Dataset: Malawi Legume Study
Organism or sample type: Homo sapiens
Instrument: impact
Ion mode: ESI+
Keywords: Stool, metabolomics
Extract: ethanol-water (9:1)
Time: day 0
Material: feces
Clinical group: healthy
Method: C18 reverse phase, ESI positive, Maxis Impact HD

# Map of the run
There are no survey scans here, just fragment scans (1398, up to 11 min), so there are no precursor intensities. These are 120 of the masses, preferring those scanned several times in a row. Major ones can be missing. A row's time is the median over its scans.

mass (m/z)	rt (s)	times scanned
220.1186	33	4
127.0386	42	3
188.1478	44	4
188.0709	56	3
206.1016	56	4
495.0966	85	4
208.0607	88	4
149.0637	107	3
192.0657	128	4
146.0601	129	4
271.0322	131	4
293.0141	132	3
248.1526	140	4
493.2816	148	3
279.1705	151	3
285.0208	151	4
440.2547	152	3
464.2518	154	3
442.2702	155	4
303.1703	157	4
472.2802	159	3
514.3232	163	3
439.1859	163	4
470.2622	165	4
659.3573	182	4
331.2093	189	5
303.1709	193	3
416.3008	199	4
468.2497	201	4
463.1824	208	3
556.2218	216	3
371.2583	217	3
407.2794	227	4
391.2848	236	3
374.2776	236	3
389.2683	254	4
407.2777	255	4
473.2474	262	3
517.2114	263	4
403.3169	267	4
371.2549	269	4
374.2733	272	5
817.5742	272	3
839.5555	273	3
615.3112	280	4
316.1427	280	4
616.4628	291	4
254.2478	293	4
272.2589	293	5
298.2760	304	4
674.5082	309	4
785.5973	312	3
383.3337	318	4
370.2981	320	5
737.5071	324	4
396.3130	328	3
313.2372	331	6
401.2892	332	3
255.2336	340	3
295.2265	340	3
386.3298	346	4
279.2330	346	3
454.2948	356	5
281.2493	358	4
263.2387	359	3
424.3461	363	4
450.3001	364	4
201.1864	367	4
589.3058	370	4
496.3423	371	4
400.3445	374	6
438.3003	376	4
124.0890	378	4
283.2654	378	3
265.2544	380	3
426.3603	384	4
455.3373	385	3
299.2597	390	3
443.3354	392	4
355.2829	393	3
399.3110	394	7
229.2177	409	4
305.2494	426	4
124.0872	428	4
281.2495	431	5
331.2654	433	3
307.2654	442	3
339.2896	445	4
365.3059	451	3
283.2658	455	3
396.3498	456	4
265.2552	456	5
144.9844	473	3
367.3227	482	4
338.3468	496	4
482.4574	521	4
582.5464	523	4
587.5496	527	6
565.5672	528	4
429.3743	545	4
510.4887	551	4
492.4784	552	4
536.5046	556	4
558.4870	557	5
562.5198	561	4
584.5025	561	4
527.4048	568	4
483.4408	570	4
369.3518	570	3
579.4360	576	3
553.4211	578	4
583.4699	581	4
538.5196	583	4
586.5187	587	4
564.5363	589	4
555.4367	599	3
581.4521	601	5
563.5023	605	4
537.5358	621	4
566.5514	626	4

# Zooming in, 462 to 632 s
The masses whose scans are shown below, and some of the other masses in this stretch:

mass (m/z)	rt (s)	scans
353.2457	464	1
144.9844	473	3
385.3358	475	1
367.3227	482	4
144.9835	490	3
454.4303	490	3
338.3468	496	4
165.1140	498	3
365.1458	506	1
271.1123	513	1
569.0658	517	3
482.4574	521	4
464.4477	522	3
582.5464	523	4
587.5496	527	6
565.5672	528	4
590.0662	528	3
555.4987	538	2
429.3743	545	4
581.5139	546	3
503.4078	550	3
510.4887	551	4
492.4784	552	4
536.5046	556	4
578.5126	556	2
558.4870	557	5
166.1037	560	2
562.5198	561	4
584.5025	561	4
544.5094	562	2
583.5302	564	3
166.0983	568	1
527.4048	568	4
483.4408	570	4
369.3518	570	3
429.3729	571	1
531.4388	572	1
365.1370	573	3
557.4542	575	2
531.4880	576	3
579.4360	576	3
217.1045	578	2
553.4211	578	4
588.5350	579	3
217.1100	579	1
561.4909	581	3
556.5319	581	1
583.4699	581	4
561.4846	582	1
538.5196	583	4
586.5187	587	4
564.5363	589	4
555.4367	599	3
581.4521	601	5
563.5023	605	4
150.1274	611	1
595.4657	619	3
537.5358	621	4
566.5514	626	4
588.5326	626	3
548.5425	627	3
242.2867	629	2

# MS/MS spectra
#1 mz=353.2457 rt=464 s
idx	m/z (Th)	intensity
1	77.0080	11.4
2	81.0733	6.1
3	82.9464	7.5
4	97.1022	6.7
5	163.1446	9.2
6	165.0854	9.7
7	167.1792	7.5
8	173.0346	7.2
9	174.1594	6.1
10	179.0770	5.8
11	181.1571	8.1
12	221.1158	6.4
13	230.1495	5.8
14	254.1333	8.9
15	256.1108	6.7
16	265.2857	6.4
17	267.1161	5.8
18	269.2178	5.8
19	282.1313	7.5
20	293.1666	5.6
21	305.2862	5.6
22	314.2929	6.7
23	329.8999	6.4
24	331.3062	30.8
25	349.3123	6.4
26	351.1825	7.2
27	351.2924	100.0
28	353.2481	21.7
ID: Ion formula probably C22H34NaO2+. This ion alone may not settle the call. Some main peaks are unassigned, so the spectrum may be mixed.

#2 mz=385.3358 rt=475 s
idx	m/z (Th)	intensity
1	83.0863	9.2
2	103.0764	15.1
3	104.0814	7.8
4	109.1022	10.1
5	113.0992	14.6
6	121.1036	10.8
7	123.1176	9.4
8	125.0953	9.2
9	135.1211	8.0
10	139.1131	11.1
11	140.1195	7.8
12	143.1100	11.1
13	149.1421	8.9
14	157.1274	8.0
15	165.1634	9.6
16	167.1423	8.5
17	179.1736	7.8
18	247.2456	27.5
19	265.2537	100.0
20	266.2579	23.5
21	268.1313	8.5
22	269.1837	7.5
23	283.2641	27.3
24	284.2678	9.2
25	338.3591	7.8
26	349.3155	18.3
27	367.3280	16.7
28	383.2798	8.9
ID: Likely formula C23H44O4 ([M+H]+, ion C23H45O4+).
Peaks:
  m/z 83.0863 C6H11+
  m/z 103.0764 C5H11O2+
  m/z 109.1022 C8H13+
  m/z 123.1176 C9H15+
  m/z 125.0953 C8H13O+
  m/z 139.1131 C9H15O+
  m/z 165.1634 C12H21+
  m/z 167.1423 C11H19O+
  m/z 265.2537 C18H33O+
  m/z 283.2641 C18H35O2+
  m/z 349.3155 C23H41O2+ loss of 2 H2O
Possible structures for C23H44O4 [M+H]+ (probability):
  9-pentanoyloxyoctadecanoic acid, CCCCCCCCCC(CCCCCCCC(=O)O)OC(=O)CCCC, p=20%
  12-pentanoyloxyoctadecanoic acid, CCCCCCC(CCCCCCCCCCC(=O)O)OC(=O)CCCC, p=8%
  12-(3-methylbutanoyloxy)octadecanoic acid, CCCCCCC(CCCCCCCCCCC(=O)O)OC(=O)CC(C)C, p=5%
  12-(oxan-2-yloxy)octadecanoic acid, CCCCCCC(CCCCCCCCCCC(=O)O)OC1CCCCO1, p=4%
  something else, p=63%

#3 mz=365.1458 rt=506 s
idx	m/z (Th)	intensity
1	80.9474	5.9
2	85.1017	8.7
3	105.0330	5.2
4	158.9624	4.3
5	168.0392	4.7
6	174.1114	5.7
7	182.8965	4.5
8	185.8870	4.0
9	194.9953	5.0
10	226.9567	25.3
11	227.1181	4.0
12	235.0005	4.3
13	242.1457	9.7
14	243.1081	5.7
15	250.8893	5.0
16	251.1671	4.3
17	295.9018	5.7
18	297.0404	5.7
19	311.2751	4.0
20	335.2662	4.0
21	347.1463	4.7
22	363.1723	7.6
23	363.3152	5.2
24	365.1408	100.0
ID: By mass alone: 168.0392 C6H6N3O3+, 85.1017 C6H13+. No formula scored well. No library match.

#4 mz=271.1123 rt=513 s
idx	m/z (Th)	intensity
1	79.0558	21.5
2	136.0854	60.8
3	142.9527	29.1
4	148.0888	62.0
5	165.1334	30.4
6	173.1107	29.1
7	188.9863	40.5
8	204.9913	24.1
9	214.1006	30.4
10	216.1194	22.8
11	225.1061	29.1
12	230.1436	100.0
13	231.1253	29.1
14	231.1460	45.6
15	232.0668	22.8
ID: Precursor loses CH2O2 to 225.1061. By mass alone: 79.0558 C6H7+. No formula scored well. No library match.

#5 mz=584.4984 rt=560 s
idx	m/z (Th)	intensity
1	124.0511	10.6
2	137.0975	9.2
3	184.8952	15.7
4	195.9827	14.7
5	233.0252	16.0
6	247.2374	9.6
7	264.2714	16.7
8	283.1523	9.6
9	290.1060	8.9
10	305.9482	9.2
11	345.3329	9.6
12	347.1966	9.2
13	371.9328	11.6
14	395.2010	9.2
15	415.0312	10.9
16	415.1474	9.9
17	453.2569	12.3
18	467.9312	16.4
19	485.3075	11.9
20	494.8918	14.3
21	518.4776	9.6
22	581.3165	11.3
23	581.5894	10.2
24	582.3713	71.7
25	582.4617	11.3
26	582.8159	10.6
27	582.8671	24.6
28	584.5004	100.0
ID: Ion formula probably C36H67NNaO3+. This ion alone may not settle the call. Some main peaks are unassigned, so the spectrum may be mixed.

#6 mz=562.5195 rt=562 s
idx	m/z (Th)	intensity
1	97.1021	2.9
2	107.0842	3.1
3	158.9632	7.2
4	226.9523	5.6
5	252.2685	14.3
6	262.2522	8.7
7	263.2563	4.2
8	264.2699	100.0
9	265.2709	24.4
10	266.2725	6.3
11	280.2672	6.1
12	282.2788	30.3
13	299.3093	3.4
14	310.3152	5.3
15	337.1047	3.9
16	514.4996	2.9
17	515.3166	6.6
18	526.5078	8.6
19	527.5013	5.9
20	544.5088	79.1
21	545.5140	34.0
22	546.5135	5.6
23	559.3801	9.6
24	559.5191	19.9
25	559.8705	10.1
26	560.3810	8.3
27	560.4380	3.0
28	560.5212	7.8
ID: ceramide; Cer 18:1;O2/18:2; C36H67NO3; [M+H]+.
Peaks:
  m/z 252.2685 C17H34N+
  m/z 262.2522 C18H32N+
  m/z 264.2699 C18H34N+
  m/z 280.2672 C18H34NO+
  m/z 282.2788 C18H36NO+
  m/z 310.3152 C20H40NO+
  m/z 544.5088 C36H66NO2+ loss of H2O

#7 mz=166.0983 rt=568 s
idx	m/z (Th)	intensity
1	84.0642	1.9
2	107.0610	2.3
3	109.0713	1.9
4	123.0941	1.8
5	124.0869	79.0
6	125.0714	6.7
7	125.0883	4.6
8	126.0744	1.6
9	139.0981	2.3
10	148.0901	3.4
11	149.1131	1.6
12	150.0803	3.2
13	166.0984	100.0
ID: Likely formula C8H11N3O ([M+H]+, ion C8H12N3O+). A better scan would help confirm this.
Peaks:
  m/z 124.0869 C6H10N3+ loss of C2H2O
  m/z 125.0714 C6H9N2O+ loss of C2H3N
  m/z 166.0984 precursor

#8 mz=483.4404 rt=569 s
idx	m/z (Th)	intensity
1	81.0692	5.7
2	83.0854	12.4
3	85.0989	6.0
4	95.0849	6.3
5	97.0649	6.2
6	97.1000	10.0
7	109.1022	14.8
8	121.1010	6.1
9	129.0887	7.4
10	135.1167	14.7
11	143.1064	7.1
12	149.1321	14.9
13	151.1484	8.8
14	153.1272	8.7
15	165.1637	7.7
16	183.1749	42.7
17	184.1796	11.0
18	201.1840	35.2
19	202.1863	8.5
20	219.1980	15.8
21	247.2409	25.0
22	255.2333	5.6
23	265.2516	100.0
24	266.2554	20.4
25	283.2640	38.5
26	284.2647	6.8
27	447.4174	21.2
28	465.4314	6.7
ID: [M+H]+ of C30H58O4; a weak lead is 12-dodecanoyloxyoctadecanoic acid, CCCCCCCCCCCC(=O)OC(CCCCCC)CCCCCCCCCCC(=O)O or something close to it.
Peaks:
  m/z 81.0692 C6H9+
  m/z 83.0854 C6H11+
  m/z 95.0849 C7H11+
  m/z 97.0649 C6H9O+
  m/z 97.1000 C7H13+
  m/z 109.1022 C8H13+
  m/z 121.1010 C9H13+
  m/z 135.1167 C10H15+
  m/z 143.1064 C8H15O2+
  m/z 149.1321 C11H17+
  m/z 151.1484 C11H19+
  m/z 153.1272 C10H17O+
  m/z 165.1637 C12H21+
  m/z 183.1749 C12H23O+
  m/z 201.1840 C12H25O2+
  m/z 219.1980 C12H27O3+
  m/z 247.2409 C18H31+
  m/z 255.2333 C16H31O2+
  m/z 265.2516 C18H33O+
  m/z 283.2640 C18H35O2+
  m/z 447.4174 C30H55O2+ loss of 2 H2O
  m/z 465.4314 C30H57O3+ loss of H2O
Possible structures for C30H58O4 [M+H]+ (probability):
  FAHFA 30:0, CCCCCCCCCCCC(=O)OC(CCCCCCCCC)CCCCCCCC(=O)O, p=10%
  12-dodecanoyloxyoctadecanoic acid, CCCCCCCCCCCC(=O)OC(CCCCCC)CCCCCCCCCCC(=O)O, p=10%
  10-dodecanoyloxyoctadecanoic acid, CCCCCCCCCCCC(=O)OC(CCCCCCCC)CCCCCCCCC(=O)O, p=4%
  something else, p=76%

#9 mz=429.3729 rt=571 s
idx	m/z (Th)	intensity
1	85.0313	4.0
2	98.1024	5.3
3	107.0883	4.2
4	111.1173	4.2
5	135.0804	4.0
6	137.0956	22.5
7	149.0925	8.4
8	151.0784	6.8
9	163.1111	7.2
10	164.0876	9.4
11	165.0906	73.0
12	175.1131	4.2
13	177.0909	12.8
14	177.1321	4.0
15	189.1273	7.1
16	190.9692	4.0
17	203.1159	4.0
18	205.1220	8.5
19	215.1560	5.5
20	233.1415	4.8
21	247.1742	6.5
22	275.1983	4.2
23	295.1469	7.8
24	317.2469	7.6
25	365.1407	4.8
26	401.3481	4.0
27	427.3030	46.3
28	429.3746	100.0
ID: Ion formula probably C29H49O2+.
Peaks:
  m/z 111.1173 C8H15+
  m/z 135.0804 C9H11O+
  m/z 137.0956 C9H13O+
  m/z 163.1111 C11H15O+
  m/z 165.0906 C10H13O2+
  m/z 175.1131 C12H15O+
  m/z 177.0909 C11H13O2+
  m/z 189.1273 C13H17O+
  m/z 205.1220 C13H17O2+
  m/z 317.2469 C21H33O2+
  m/z 429.3746 precursor

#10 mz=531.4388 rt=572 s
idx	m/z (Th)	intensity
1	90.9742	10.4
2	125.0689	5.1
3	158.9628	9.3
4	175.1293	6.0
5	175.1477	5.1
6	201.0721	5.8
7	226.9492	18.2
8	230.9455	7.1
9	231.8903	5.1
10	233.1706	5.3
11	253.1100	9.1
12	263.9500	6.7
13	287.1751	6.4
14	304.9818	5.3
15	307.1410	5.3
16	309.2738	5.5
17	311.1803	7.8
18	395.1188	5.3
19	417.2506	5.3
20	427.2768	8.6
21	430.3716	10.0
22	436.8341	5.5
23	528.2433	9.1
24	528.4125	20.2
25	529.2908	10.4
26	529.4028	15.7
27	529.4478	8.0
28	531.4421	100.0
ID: Ion formula probably C32H60NaO4+. This ion alone may not settle the call.

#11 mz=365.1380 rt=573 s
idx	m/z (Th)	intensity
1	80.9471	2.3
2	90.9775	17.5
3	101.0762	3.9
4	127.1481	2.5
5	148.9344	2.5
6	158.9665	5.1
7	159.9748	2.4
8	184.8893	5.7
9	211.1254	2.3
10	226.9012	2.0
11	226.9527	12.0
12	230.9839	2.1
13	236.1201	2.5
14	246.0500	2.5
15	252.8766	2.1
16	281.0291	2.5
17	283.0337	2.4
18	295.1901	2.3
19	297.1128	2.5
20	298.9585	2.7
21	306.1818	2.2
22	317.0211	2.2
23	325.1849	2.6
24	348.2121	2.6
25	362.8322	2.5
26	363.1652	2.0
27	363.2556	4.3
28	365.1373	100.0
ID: Ion formula probably C20H22NaO5+. A better scan would help confirm this.

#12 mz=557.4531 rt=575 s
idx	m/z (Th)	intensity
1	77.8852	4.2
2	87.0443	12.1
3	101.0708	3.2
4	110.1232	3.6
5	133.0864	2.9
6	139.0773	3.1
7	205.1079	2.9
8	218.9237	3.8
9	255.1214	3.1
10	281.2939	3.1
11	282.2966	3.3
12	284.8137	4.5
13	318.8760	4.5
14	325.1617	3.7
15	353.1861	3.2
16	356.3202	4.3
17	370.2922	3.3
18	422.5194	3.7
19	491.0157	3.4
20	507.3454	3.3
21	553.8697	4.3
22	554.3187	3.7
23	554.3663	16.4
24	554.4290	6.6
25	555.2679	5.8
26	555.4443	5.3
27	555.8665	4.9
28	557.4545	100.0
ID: Ion formula probably C34H62NaO4+. This ion alone may not settle the call.

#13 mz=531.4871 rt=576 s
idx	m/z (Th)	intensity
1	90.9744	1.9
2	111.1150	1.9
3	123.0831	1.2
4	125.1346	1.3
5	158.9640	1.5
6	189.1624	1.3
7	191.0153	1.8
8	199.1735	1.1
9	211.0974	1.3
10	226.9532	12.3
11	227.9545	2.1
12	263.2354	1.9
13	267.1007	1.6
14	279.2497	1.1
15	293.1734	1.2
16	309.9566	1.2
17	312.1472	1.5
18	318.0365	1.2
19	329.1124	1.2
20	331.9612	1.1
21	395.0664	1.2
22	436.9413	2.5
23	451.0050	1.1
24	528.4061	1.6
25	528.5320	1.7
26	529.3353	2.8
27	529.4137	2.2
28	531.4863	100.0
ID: Ion formula C32H64N2NaO2+; adduct and structure open. This ion alone may not settle the call.

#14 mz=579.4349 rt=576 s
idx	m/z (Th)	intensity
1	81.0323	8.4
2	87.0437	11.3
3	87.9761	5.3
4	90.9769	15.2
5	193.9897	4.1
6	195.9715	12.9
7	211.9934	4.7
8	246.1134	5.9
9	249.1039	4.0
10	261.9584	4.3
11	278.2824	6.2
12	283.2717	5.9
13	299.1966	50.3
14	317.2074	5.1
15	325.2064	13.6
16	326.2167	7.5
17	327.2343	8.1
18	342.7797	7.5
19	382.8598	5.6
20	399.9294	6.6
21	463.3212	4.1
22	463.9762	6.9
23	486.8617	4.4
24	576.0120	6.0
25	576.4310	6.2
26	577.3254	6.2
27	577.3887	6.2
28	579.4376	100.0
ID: Ion formula probably C36H60NaO4+. A better scan would help confirm this.

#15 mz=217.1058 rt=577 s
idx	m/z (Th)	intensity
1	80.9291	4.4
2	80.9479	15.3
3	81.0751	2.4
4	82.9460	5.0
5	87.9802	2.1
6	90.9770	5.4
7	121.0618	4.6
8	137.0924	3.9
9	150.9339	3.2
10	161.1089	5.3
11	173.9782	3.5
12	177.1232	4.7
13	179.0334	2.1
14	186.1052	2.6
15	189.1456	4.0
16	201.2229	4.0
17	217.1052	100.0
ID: Reads as inorganic or metal-containing ion. A better scan would help confirm this.

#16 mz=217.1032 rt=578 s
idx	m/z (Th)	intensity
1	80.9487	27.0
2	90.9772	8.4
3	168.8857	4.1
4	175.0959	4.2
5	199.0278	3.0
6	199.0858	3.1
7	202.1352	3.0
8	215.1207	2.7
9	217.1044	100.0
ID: Reads as inorganic or metal-containing ion. A better scan would help confirm this.

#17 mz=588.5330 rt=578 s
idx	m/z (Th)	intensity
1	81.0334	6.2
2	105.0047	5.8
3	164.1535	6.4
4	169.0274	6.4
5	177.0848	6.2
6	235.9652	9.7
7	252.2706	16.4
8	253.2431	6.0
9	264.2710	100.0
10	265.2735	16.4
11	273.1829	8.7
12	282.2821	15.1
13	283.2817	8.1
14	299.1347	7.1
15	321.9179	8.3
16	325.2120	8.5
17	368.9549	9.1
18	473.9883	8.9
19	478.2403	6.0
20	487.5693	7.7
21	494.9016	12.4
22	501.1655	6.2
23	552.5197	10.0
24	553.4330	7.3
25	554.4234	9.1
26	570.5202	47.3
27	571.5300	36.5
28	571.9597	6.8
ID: A weak lead: Cer 38:4;O2, C38H69NO3, [M+H]+.
Peaks:
  m/z 81.0334 C5H5O+
  m/z 252.2706 C17H34N+
  m/z 264.2710 C18H34N+
  m/z 273.1829 C18H25O2+
  m/z 282.2821 C18H36NO+
  m/z 552.5197 C38H66NO+ loss of 2 H2O
  m/z 570.5202 C38H68NO2+ loss of H2O

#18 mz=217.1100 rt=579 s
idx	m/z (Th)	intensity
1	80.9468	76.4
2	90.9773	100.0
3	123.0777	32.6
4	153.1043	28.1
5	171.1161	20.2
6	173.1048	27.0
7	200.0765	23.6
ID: Reads as inorganic or metal-containing ion. A better scan would help confirm this.

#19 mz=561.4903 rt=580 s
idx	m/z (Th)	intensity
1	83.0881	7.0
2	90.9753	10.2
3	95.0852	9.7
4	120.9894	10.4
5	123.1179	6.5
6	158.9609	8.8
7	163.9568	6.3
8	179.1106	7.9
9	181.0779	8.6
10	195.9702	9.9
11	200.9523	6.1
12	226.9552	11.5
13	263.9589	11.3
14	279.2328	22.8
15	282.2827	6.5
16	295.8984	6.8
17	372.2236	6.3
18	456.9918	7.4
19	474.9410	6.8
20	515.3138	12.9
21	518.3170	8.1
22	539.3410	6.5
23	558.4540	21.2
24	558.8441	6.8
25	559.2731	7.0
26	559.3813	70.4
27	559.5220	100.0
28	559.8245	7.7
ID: Ion formula probably C36H65O4+. A better scan would help confirm this.

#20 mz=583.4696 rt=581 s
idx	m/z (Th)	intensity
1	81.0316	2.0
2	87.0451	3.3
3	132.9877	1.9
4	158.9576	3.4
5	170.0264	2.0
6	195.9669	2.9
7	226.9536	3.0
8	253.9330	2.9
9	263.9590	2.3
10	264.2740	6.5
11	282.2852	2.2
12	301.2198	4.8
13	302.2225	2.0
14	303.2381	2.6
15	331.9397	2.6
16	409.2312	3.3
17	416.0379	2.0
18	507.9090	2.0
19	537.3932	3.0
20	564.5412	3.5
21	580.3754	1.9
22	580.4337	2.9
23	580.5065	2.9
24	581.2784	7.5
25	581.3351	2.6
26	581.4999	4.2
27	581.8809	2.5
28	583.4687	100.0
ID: Ion formula C36H64NaO4+; adduct and structure open. This ion alone may not settle the call.

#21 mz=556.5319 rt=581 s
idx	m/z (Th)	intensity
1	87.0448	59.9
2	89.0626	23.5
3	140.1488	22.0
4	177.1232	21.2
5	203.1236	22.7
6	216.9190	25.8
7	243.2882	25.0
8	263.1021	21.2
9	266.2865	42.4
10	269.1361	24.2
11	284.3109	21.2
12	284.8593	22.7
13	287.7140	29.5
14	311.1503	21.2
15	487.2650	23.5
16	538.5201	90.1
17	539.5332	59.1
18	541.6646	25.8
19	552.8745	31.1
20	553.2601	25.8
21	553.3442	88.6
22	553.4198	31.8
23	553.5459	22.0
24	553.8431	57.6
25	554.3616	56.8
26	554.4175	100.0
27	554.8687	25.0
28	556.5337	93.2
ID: Ion formula C34H70NO4+; adduct and structure open. A better scan would help confirm this. Some main peaks are unassigned, so the spectrum may be mixed.

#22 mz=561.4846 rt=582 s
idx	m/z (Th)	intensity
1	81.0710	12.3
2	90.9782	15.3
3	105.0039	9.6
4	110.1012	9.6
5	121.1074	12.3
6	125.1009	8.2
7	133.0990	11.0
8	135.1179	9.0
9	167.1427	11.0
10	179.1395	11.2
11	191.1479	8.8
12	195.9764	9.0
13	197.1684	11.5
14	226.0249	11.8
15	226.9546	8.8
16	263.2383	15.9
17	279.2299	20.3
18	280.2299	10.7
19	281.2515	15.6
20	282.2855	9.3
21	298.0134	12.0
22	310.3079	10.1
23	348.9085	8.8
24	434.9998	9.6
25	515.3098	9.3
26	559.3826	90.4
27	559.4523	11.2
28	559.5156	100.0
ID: Ion formula probably C36H65O4+. A better scan would help confirm this.

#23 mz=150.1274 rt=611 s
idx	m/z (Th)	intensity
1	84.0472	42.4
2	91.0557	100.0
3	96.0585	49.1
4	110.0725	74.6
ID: Ion formula probably C10H16N+.

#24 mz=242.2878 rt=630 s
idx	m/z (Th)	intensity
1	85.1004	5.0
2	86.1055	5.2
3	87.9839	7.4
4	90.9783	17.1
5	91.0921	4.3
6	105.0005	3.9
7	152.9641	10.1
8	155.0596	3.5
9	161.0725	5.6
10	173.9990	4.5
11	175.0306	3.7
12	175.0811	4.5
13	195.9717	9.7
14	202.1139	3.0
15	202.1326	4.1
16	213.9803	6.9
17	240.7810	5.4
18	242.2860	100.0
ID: Ion formula probably C16H36N+. A better scan would help confirm this.

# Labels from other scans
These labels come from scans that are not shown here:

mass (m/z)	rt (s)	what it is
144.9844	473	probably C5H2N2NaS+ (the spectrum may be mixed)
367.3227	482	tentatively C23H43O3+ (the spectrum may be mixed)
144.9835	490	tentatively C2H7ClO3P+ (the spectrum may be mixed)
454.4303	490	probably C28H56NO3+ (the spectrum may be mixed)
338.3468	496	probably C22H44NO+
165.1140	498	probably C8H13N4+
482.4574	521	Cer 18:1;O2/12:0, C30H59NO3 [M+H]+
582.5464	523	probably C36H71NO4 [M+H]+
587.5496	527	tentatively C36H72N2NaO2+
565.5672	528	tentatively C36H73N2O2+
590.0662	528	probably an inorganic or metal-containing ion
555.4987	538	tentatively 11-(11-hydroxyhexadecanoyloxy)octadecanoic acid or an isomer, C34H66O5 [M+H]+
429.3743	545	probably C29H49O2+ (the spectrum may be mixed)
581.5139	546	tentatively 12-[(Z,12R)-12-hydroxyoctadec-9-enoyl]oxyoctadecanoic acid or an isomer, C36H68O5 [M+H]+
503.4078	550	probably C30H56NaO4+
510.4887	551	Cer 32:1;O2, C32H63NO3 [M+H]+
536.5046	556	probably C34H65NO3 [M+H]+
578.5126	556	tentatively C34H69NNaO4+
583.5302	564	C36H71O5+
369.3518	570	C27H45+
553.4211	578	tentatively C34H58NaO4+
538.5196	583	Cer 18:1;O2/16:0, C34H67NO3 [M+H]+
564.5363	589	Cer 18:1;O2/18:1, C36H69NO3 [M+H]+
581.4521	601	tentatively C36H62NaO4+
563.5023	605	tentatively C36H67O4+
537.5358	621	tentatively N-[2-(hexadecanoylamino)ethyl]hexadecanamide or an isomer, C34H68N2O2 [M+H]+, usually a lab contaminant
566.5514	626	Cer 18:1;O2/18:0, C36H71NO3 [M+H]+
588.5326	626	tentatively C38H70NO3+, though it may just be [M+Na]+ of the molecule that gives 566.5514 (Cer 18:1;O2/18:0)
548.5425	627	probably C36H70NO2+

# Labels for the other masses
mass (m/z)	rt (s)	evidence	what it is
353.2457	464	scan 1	tentatively C22H34NaO2+ (the spectrum may be mixed)
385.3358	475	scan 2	probably C23H44O4 [M+H]+
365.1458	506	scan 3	unknown
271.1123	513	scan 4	unknown
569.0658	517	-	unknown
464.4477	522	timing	probably [M+H-H2O]+ of the molecule that gives 482.4574 (Cer 18:1;O2/12:0)
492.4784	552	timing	probably [M+H-H2O]+ of the molecule that gives 510.4887 (Cer 32:1;O2)
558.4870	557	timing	probably [M+Na]+ of the molecule that gives 536.5046 (C34H65NO3)
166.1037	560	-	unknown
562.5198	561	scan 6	Cer 18:1;O2/18:2, C36H67NO3 [M+H]+
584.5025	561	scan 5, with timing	probably [M+Na]+ of the molecule that gives 562.5198 (Cer 18:1;O2/18:2)
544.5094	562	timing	probably [M+H-H2O]+ of the molecule that gives 562.5198 (Cer 18:1;O2/18:2)
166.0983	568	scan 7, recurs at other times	probably C8H11N3O [M+H]+ (perhaps background, or a peak's tail)
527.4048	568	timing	probably [M+2Na-H]+ of the molecule that gives 483.4408 (tentatively 12-dodecanoyloxyoctadecanoic acid or an isomer)
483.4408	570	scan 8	tentatively 12-dodecanoyloxyoctadecanoic acid or an isomer, C30H58O4 [M+H]+
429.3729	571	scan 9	tentatively C29H49O2+
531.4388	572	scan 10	tentatively C32H60NaO4+
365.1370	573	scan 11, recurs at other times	tentatively C20H22NaO5+ (perhaps background, or a peak's tail)
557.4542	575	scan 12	tentatively C34H62NaO4+
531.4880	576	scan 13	probably C32H64N2NaO2+
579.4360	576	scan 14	tentatively C36H60NaO4+
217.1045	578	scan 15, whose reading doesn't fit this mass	unknown
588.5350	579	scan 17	tentatively Cer 38:4;O2, C38H69NO3 [M+H]+
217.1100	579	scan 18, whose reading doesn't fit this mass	unknown
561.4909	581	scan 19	tentatively C36H65O4+
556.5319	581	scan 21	probably C34H70NO4+ (the spectrum may be mixed)
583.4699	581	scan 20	probably C36H64NaO4+
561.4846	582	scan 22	tentatively C36H65O4+
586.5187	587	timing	probably [M+Na]+ of the molecule that gives 564.5363 (Cer 18:1;O2/18:1)
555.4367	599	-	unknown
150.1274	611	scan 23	tentatively C10H16N+
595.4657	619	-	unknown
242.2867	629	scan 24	tentatively C16H36N+

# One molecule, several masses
- At 521 s, 2 masses probably come from one molecule, Cer 18:1;O2/12:0 (C30H59NO3): 482.4574 [M+H]+ and 464.4477 [M+H-H2O]+.
- At 551 s, 2 masses probably come from one molecule, Cer 32:1;O2 (C32H63NO3): 510.4887 [M+H]+ and 492.4784 [M+H-H2O]+.
- At 556 s, 2 masses probably come from one molecule, C34H65NO3: 536.5046 [M+H]+ and 558.4870 [M+Na]+.
- At 561 s, 3 masses probably come from one molecule, Cer 18:1;O2/18:2 (C36H67NO3): 562.5198 [M+H]+, 584.5025 [M+Na]+ and 544.5094 [M+H-H2O]+.
- At 570 s, 2 masses probably come from one molecule, tentatively 12-dodecanoyloxyoctadecanoic acid or an isomer (C30H58O4): 483.4408 [M+H]+ and 527.4048 [M+2Na-H]+.
- At 589 s, 2 masses probably come from one molecule, Cer 18:1;O2/18:1 (C36H69NO3): 564.5363 [M+H]+ and 586.5187 [M+Na]+.